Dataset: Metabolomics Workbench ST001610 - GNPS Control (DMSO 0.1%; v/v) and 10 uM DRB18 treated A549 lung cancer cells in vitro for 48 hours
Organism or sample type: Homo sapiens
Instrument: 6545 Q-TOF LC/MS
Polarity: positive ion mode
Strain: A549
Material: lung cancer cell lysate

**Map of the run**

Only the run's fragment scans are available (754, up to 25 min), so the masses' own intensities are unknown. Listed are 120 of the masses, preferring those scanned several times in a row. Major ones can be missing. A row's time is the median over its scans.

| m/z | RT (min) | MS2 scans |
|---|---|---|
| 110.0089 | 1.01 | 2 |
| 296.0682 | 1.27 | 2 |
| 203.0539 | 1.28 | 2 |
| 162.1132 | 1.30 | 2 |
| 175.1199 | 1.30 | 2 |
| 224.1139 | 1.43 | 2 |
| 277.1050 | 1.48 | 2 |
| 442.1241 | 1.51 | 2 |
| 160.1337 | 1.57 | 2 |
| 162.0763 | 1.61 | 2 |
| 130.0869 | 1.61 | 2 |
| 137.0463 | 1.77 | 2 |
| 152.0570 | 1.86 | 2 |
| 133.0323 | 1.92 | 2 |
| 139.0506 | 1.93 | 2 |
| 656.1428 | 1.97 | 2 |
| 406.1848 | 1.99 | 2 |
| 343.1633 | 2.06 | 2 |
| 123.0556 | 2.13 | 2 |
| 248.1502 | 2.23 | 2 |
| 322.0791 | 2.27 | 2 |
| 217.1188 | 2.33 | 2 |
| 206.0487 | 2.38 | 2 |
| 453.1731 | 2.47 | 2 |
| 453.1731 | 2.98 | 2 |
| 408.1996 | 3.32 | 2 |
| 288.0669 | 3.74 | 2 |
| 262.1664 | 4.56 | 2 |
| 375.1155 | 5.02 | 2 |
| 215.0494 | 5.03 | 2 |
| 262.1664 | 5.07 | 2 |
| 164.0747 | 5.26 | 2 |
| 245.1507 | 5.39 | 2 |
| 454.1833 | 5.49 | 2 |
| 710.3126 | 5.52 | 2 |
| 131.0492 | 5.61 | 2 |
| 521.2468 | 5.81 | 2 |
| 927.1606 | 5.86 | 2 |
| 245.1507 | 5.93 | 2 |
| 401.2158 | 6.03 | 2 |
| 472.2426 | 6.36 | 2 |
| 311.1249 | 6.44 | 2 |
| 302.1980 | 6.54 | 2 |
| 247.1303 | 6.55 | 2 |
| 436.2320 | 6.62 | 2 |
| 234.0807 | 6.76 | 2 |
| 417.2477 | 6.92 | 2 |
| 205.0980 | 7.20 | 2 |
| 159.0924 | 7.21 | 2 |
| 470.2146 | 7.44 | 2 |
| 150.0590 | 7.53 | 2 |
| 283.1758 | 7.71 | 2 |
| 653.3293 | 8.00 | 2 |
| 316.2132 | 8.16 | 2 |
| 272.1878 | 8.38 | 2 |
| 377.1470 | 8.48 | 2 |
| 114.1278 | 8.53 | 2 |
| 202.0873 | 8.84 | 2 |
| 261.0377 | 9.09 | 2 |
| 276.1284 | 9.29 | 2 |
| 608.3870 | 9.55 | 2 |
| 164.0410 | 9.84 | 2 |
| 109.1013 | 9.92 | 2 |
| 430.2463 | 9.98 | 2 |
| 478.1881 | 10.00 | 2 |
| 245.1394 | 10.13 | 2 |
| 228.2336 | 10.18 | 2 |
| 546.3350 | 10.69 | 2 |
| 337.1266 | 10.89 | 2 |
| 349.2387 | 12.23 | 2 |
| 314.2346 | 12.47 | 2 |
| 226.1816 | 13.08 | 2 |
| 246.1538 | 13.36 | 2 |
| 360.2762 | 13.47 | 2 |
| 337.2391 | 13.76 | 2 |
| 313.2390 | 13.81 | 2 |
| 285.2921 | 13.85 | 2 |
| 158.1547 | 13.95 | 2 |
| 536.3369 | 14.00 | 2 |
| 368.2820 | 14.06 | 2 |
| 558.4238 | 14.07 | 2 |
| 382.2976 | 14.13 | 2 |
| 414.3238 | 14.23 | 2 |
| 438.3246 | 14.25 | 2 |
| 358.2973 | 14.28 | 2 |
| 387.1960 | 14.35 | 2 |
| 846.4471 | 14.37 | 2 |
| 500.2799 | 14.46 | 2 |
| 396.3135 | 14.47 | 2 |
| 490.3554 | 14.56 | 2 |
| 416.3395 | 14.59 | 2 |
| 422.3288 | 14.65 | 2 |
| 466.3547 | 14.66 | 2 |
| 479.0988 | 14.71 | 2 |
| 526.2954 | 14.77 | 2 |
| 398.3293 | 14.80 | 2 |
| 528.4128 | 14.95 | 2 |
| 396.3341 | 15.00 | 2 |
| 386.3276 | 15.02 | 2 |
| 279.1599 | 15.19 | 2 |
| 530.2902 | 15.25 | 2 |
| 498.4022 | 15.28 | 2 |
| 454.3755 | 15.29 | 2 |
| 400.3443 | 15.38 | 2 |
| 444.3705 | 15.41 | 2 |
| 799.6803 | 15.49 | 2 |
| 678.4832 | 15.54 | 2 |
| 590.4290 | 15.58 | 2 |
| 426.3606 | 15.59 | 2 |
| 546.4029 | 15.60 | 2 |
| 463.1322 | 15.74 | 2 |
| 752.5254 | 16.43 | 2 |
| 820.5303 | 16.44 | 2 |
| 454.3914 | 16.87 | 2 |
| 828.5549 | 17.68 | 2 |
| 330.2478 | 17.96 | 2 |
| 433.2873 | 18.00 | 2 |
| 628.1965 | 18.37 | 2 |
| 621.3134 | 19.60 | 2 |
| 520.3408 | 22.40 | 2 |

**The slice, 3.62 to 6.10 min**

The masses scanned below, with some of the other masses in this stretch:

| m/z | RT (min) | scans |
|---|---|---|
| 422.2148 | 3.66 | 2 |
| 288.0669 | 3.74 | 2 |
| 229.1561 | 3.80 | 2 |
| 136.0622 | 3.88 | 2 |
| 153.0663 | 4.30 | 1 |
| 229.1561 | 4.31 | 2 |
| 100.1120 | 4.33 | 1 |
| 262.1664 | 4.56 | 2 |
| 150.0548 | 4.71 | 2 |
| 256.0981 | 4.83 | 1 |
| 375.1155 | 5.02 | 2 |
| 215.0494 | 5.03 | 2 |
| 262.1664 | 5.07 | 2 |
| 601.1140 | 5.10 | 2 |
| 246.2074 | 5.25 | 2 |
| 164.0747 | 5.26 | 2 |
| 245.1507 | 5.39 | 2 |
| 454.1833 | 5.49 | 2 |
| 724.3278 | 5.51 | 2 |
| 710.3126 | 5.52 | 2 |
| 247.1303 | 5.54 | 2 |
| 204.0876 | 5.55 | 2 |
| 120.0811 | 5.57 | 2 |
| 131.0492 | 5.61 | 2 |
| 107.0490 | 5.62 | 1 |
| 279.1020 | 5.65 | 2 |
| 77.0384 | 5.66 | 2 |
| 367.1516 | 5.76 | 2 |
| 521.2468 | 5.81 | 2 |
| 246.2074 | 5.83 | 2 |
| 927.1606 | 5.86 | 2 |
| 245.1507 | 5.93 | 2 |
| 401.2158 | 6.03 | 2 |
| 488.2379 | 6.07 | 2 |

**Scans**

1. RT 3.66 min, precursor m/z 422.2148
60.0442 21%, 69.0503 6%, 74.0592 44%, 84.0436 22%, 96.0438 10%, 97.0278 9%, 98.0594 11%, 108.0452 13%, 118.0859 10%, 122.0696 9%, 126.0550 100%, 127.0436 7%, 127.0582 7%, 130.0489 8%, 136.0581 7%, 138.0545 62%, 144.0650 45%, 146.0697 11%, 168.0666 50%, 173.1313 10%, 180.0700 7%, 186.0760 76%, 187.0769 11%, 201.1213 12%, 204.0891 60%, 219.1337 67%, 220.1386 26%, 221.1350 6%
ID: C17H32N3O9+; most likely C17H31N3O9 as [M+H]+. No structure assigned. Likely class: Organooxygen compounds.
Ranked candidates for C17H31N3O9 [M+H]+: CC(=O)NC1C(OC(C)C(N)C(=O)NC(C(=O)O)C(C)C)OC(CO)C(O)C1O (in silico) (0.17) | other (0.83)
Assigned peaks: 60.0442 C2H6NO+ | 74.0592 C3H8NO+ | 84.0436 C4H6NO+ | 96.0438 C5H6NO+ | 97.0278 C5H5O2+ | 98.0594 C5H8NO+ | 108.0452 C6H6NO+ | 118.0859 C5H12NO2+ | 126.0550 C6H8NO2+ | 138.0545 C7H8NO2+ | 144.0650 C6H10NO3+ | 168.0666 C8H10NO3+ | 186.0760 C8H12NO4+ | 204.0891 C11H12N2O2+• | 219.1337 C9H19N2O4+

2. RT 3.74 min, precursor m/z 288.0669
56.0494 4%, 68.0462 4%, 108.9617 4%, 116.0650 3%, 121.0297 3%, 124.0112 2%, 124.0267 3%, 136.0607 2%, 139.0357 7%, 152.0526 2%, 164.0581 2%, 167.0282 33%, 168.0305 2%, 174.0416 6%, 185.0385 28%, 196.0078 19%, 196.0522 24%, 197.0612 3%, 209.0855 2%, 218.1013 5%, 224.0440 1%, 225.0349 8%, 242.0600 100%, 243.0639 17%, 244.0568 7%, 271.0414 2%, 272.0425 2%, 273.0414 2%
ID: C10H14N3O5S+; most likely C10H13N3O5S as [M+H]+. No structure assigned. Likely class: Carboxylic acids and derivatives.
Ranked candidates for C10H13N3O5S [M+H]+: NC(CCc1nc(C(=O)NCC(=O)O)cs1)C(=O)O (0.34) | other (0.66)
Assigned peaks: 139.0357 C2H7N2O5+ | 167.0282 C7H7N2OS+ | 185.0385 C7H9N2O2S+ | 196.0078 C8H6NO3S+ | 242.0600 C9H12N3O3S+

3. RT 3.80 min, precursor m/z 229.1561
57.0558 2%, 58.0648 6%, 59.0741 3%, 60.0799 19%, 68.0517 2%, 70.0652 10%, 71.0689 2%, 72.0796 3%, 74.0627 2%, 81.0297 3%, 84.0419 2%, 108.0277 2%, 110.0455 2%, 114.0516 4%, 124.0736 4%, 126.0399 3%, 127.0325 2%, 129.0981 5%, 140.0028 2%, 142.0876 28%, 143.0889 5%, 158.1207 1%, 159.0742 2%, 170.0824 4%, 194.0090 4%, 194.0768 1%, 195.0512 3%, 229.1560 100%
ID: C11H21N2O3+; most likely C11H20N2O3 as [M+H]+. No structure assigned. This scan alone may not settle the call.
Assigned peaks: 58.0648 C3H8N+ | 60.0799 C3H10N+ | 70.0652 C4H8N+ | 142.0876 C7H12NO2+ | 170.0824 C8H12NO3+ | 229.1560 C11H21N2O3+ precursor

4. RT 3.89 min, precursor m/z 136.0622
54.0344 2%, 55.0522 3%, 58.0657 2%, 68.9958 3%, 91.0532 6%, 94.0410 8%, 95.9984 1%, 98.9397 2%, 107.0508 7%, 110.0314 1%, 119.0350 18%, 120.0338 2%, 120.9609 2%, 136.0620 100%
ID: Ion formula C5H6N5+; adduct and structure open. Likely class: Imidazopyrimidines.
Assigned peaks: 54.0344 C3H4N+ | 94.0410 C4H4N3+ | 119.0350 C5H3N4+ | 136.0620 C5H6N5+ precursor

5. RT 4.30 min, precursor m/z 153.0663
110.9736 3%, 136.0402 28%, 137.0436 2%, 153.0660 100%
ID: C7H9N2O2+; most likely C7H8N2O2 as [M+H]+. No structure assigned.
Ranked candidates for C7H8N2O2 [M+H]+: N1-Methyl-4-pyridone-3-carboxamide, Cn1ccc(=O)c(C(N)=O)c1 (0.44) | other (0.56)
Assigned peaks: 136.0402 C7H6NO2+ | 153.0660 C7H9N2O2+ precursor

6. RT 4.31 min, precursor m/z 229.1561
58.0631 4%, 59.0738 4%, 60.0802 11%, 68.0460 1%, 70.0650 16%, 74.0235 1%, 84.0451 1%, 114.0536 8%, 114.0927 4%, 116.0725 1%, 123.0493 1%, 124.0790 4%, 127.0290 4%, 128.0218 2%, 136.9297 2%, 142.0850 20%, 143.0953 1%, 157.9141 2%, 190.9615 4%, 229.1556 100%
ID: Best ion formula, uncertain: C11H21N2O3+. The call may need more than this one scan.

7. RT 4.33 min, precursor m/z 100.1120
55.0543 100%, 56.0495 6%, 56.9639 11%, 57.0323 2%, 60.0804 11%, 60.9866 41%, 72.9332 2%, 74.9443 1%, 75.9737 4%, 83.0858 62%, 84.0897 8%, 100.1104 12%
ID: C6H14N+; most likely C6H13N as [M+H]+. No structure assigned.
Ranked candidates for C6H13N [M+H]+: Cyclohexylamine, NC1CCCCC1 (0.27) | 2-ethyl-3-methylcyclopropan-1-amine, CCC1C(C)C1N (0.07) | 1,2-dimethylcyclobutan-1-amine, CC1CCC1(C)N (0.04) | other (0.62)
Assigned peaks: 55.0543 C4H7+ | 56.0495 C3H6N+ | 60.0804 C3H10N+ | 83.0858 C6H11+

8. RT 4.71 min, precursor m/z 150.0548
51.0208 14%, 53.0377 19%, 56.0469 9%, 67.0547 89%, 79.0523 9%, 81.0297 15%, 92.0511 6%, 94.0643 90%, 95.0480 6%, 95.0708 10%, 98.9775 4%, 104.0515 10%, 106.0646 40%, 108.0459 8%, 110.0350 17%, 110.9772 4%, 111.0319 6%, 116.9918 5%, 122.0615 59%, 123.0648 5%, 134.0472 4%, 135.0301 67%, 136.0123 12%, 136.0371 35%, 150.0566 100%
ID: Best ion formula, uncertain: C8H8NO2+. This scan alone may not settle the call.

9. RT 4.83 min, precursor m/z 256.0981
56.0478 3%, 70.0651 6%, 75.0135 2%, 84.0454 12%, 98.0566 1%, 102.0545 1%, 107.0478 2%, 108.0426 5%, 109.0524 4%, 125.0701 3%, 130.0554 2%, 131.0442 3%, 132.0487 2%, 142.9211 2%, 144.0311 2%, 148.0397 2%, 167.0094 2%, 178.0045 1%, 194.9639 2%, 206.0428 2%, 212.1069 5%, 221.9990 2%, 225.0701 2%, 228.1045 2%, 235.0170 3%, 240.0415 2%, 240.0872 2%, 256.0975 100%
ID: C15H14NO3+; most likely C15H13NO3 as [M+H]+. No structure assigned.

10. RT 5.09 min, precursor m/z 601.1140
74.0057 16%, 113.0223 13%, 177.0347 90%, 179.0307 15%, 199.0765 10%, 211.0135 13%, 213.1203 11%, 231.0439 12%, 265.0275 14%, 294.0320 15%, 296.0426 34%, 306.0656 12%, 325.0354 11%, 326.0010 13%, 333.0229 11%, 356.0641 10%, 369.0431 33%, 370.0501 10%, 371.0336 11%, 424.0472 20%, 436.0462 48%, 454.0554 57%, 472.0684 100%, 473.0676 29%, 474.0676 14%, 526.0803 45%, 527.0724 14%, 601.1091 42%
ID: Precursor loses C2H5NO2 to 526.0803, C5H7NO3 to 472.0684.

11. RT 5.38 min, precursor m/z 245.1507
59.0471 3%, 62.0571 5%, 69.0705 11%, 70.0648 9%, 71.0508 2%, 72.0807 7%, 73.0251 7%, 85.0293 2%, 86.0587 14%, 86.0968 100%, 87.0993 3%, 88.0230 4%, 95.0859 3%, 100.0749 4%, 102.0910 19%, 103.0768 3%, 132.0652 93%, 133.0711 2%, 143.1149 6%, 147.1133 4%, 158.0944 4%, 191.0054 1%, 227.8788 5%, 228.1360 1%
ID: [M+H]+ of C11H20N2O4; a weak lead is CC(C)CC(N)C(=O)N1CC(O)CC1C(=O)O or something close to it. Likely class: Carboxylic acids and derivatives.
Ranked candidates for C11H20N2O4 [M+H]+: CC(C)CC(N)C(=O)N1CC(O)CC1C(=O)O (0.39) | isoleucyl-hydroxyproline, CCC(C)C(N)C(=O)N1CC(O)CC1C(=O)O (0.13) | other (0.48)
Assigned peaks: 69.0705 C5H9+ | 70.0648 C4H8N+ | 72.0807 C4H10N+ | 86.0968 C5H12N+ | 102.0910 C5H12NO+ | 132.0652 C5H10NO3+

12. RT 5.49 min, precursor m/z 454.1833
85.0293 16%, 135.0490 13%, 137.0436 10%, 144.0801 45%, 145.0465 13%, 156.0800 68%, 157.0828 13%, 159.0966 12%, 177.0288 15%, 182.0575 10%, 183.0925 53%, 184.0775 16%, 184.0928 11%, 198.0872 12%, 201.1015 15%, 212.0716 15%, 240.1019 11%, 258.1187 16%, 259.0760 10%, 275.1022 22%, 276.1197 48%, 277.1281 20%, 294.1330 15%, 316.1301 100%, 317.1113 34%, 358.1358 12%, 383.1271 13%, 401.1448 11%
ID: C20H28N3O9+; most likely C20H27N3O9 as [M+H]+. No structure assigned.
Assigned peaks: 85.0293 C4H5O2+ | 144.0801 C10H10N+ | 156.0800 C11H10N+ | 177.0288 C8H5N2O3+ | 183.0925 C12H11N2+ | 184.0928 C4H14N3O5+ | 198.0872 C8H12N3O3+ | 201.1015 C12H13N2O+ | 212.0716 C13H10NO2+ | 240.1019 C15H14NO2+ | 258.1187 C8H20NO8+ | 275.1022 C14H15N2O4+ | 276.1197 C10H18N3O6+ | 277.1281 C12H21O7+ | 294.1330 C15H20NO5+ | 316.1301 C16H18N3O4+ | 317.1113 C13H19NO8+• | 358.1358 C15H22N2O8+• | 383.1271 C20H19N2O6+ | 401.1448 C16H23N3O9+•

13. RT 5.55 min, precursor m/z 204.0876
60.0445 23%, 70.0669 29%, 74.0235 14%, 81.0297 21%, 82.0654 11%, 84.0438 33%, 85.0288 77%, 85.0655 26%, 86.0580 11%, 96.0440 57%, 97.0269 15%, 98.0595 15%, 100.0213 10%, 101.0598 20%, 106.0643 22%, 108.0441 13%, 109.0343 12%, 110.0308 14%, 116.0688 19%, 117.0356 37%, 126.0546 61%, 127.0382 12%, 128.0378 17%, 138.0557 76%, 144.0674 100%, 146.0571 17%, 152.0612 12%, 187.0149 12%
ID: Ion formula C8H14NO5+; adduct and structure open. Likely class: Organooxygen compounds.
Assigned peaks: 60.0445 C2H6NO+ | 74.0235 C2H4NO2+ | 82.0654 C5H8N+ | 84.0438 C4H6NO+ | 85.0288 C4H5O2+ | 85.0655 C5H9O+ | 96.0440 C5H6NO+ | 98.0595 C5H8NO+ | 101.0598 C5H9O2+ | 106.0643 C7H8N+ | 108.0441 C6H6NO+ | 126.0546 C6H8NO2+ | 127.0382 C6H7O3+ | 138.0557 C7H8NO2+

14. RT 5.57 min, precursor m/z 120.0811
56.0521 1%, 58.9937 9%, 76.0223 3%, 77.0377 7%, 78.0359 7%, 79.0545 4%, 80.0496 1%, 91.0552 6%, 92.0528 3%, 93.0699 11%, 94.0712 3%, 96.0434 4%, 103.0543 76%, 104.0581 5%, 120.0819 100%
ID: Ion formula C8H10N+; adduct and structure open.
Assigned peaks: 77.0377 C6H5+ | 79.0545 C6H7+ | 91.0552 C7H7+ | 93.0699 C7H9+ | 103.0543 C8H7+ | 120.0819 C8H10N+ precursor

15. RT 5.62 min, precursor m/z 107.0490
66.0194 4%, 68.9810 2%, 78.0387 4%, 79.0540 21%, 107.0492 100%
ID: Best ion formula, uncertain: C7H7O+. This scan alone may not settle the call.
Assigned peaks: 79.0540 C6H7+ | 107.0492 C7H7O+ precursor

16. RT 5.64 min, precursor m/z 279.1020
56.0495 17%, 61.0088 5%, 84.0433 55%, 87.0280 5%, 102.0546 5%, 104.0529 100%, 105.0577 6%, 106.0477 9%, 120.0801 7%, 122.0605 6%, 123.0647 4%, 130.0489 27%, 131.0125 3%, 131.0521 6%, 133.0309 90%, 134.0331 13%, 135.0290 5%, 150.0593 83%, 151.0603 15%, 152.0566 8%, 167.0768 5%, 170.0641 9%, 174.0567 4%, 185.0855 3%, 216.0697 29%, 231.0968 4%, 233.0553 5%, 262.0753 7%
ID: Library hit: gamma-Glutamylmethionine; C10H18N2O5S; [M+H]+; CSCCC(N=C(O)CCC(N)C(=O)O)C(=O)O. Belongs to Carboxylic acids and derivatives.
Assigned peaks: 56.0495 C3H6N+ | 102.0546 C4H8NO2+ | 104.0529 C4H10NS+ | 122.0605 C7H8NO+ | 133.0309 C5H9O2S+ | 150.0593 C5H12NO2S+ | 170.0641 C8H12NOS+ | 216.0697 C9H14NO3S+ | 262.0753 C10H16NO5S+

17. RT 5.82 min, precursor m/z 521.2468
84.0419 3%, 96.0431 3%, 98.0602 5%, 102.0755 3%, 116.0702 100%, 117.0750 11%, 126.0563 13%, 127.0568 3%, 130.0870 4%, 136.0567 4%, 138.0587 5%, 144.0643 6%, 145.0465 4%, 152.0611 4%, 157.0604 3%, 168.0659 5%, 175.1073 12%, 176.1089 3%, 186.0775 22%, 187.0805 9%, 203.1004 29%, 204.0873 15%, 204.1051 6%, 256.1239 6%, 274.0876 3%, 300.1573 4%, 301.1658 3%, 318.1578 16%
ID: C21H37N4O11+; most likely C21H36N4O11 as [M+H]+. No structure assigned. Likely class: Carboxylic acids and derivatives.
Assigned peaks: 98.0602 C5H8NO+ | 116.0702 C5H10NO2+ | 126.0563 C6H8NO2+ | 130.0870 C6H12NO2+ | 168.0659 C8H10NO3+ | 175.1073 C7H15N2O3+ | 186.0775 C8H12NO4+ | 204.0873 C8H14NO5+

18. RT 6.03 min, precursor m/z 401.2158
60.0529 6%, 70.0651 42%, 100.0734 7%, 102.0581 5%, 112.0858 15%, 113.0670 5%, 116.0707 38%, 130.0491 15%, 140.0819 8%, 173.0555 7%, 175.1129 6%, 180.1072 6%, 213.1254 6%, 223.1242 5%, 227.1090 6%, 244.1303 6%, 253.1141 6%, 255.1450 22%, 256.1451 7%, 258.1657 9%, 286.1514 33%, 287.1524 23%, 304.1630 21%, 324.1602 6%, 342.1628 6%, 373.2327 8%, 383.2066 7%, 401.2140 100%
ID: C16H29N6O6+; most likely C16H28N6O6 as [M+H]+. No structure assigned.
Assigned peaks: 70.0651 C4H8N+ | 116.0707 C5H10NO2+ | 140.0819 C6H10N3O+ | 173.0555 C6H9N2O4+ | 175.1129 C12H15O+ | 213.1254 C13H15N3+• | 244.1303 C10H18N3O4+ | 253.1141 C7H17N4O6+ | 255.1450 C11H19N4O3+ | 256.1451 C15H18N3O+ | 286.1514 C11H20N5O4+ | 287.1524 C15H19N4O2+ | 304.1630 C11H22N5O5+ | 342.1628 C13H22N6O5+• | 383.2066 C16H27N6O5+ | 401.2140 C16H29N6O6+ precursor

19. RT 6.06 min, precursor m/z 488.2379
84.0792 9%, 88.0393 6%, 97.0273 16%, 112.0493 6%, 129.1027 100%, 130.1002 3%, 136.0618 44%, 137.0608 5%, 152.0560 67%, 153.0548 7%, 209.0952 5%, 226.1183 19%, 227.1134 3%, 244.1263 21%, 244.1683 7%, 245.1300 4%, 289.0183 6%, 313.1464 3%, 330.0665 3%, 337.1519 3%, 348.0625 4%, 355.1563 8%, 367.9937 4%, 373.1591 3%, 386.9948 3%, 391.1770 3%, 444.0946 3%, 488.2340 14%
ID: C20H34N5O9+; most likely C20H33N5O9 as [M+H]+. No structure assigned. Likely class: Polypeptides.
Ranked candidates for C20H33N5O9 [M+H]+: Ac-SDKP, CC(=O)NC(CO)C(=O)NC(CC(=O)O)C(=O)NC(CCCCN)C(=O)N1CCCC1C(=O)O (0.50) | NCCCCC(NC(=O)C(CC(=O)O)NC(=O)C(N)CCC(=O)O)C(=O)N1CCCC1C(=O)O (in silico) (0.06) | other (0.44)
Assigned peaks: 88.0393 C3H6NO2+ | 97.0273 C3H3N3O+• | 129.1027 C6H13N2O+ | 137.0608 C8H9O2+ | 153.0548 C8H9O3+ | 226.1183 C10H16N3O3+ | 244.1263 C5H18N5O6+ | 488.2340 C20H34N5O9+ precursor

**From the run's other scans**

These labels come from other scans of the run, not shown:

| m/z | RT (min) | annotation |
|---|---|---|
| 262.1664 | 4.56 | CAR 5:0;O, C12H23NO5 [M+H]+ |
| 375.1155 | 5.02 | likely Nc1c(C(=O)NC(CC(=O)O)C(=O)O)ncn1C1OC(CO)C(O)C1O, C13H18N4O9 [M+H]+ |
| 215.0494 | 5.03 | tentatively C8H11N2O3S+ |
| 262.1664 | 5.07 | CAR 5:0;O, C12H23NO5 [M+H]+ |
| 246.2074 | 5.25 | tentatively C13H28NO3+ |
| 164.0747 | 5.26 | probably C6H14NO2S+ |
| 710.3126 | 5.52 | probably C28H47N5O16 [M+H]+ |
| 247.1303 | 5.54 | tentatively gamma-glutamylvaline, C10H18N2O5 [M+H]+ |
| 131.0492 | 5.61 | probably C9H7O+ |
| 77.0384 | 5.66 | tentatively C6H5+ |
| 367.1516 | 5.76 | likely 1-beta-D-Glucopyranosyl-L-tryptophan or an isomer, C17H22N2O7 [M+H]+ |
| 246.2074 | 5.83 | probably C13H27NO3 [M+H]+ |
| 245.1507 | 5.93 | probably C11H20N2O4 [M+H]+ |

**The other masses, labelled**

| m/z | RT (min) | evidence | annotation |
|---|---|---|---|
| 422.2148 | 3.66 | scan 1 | probably C17H31N3O9 [M+H]+ |
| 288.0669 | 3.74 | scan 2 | probably C10H13N3O5S [M+H]+ |
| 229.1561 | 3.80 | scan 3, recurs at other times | probably C11H20N2O3 [M+H]+ (perhaps background, or a peak's tail) |
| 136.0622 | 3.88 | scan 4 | C5H6N5+ |
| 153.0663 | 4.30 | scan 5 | probably C7H8N2O2 [M+H]+ |
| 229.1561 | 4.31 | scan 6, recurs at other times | tentatively C11H21N2O3+ (perhaps background, or a peak's tail) |
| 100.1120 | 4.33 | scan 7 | probably C6H13N [M+H]+ |
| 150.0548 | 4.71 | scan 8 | tentatively C8H8NO2+ |
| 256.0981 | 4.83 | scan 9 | probably C15H13NO3 [M+H]+ |
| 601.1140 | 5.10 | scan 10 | unknown |
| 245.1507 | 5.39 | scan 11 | tentatively CC(C)CC(N)C(=O)N1CC(O)CC1C(=O)O or an isomer, C11H20N2O4 [M+H]+ |
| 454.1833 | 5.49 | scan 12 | probably C20H27N3O9 [M+H]+ |
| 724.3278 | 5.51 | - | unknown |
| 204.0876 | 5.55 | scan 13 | C8H14NO5+ |
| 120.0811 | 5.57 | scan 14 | C8H10N+ |
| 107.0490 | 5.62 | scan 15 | tentatively C7H7O+ |
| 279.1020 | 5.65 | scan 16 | putatively gamma-Glutamylmethionine, C10H18N2O5S [M+H]+ |
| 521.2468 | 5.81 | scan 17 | probably C21H36N4O11 [M+H]+ |
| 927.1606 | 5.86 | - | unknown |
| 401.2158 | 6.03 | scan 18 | probably C16H28N6O6 [M+H]+ |
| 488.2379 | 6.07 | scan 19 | probably C20H33N5O9 [M+H]+ |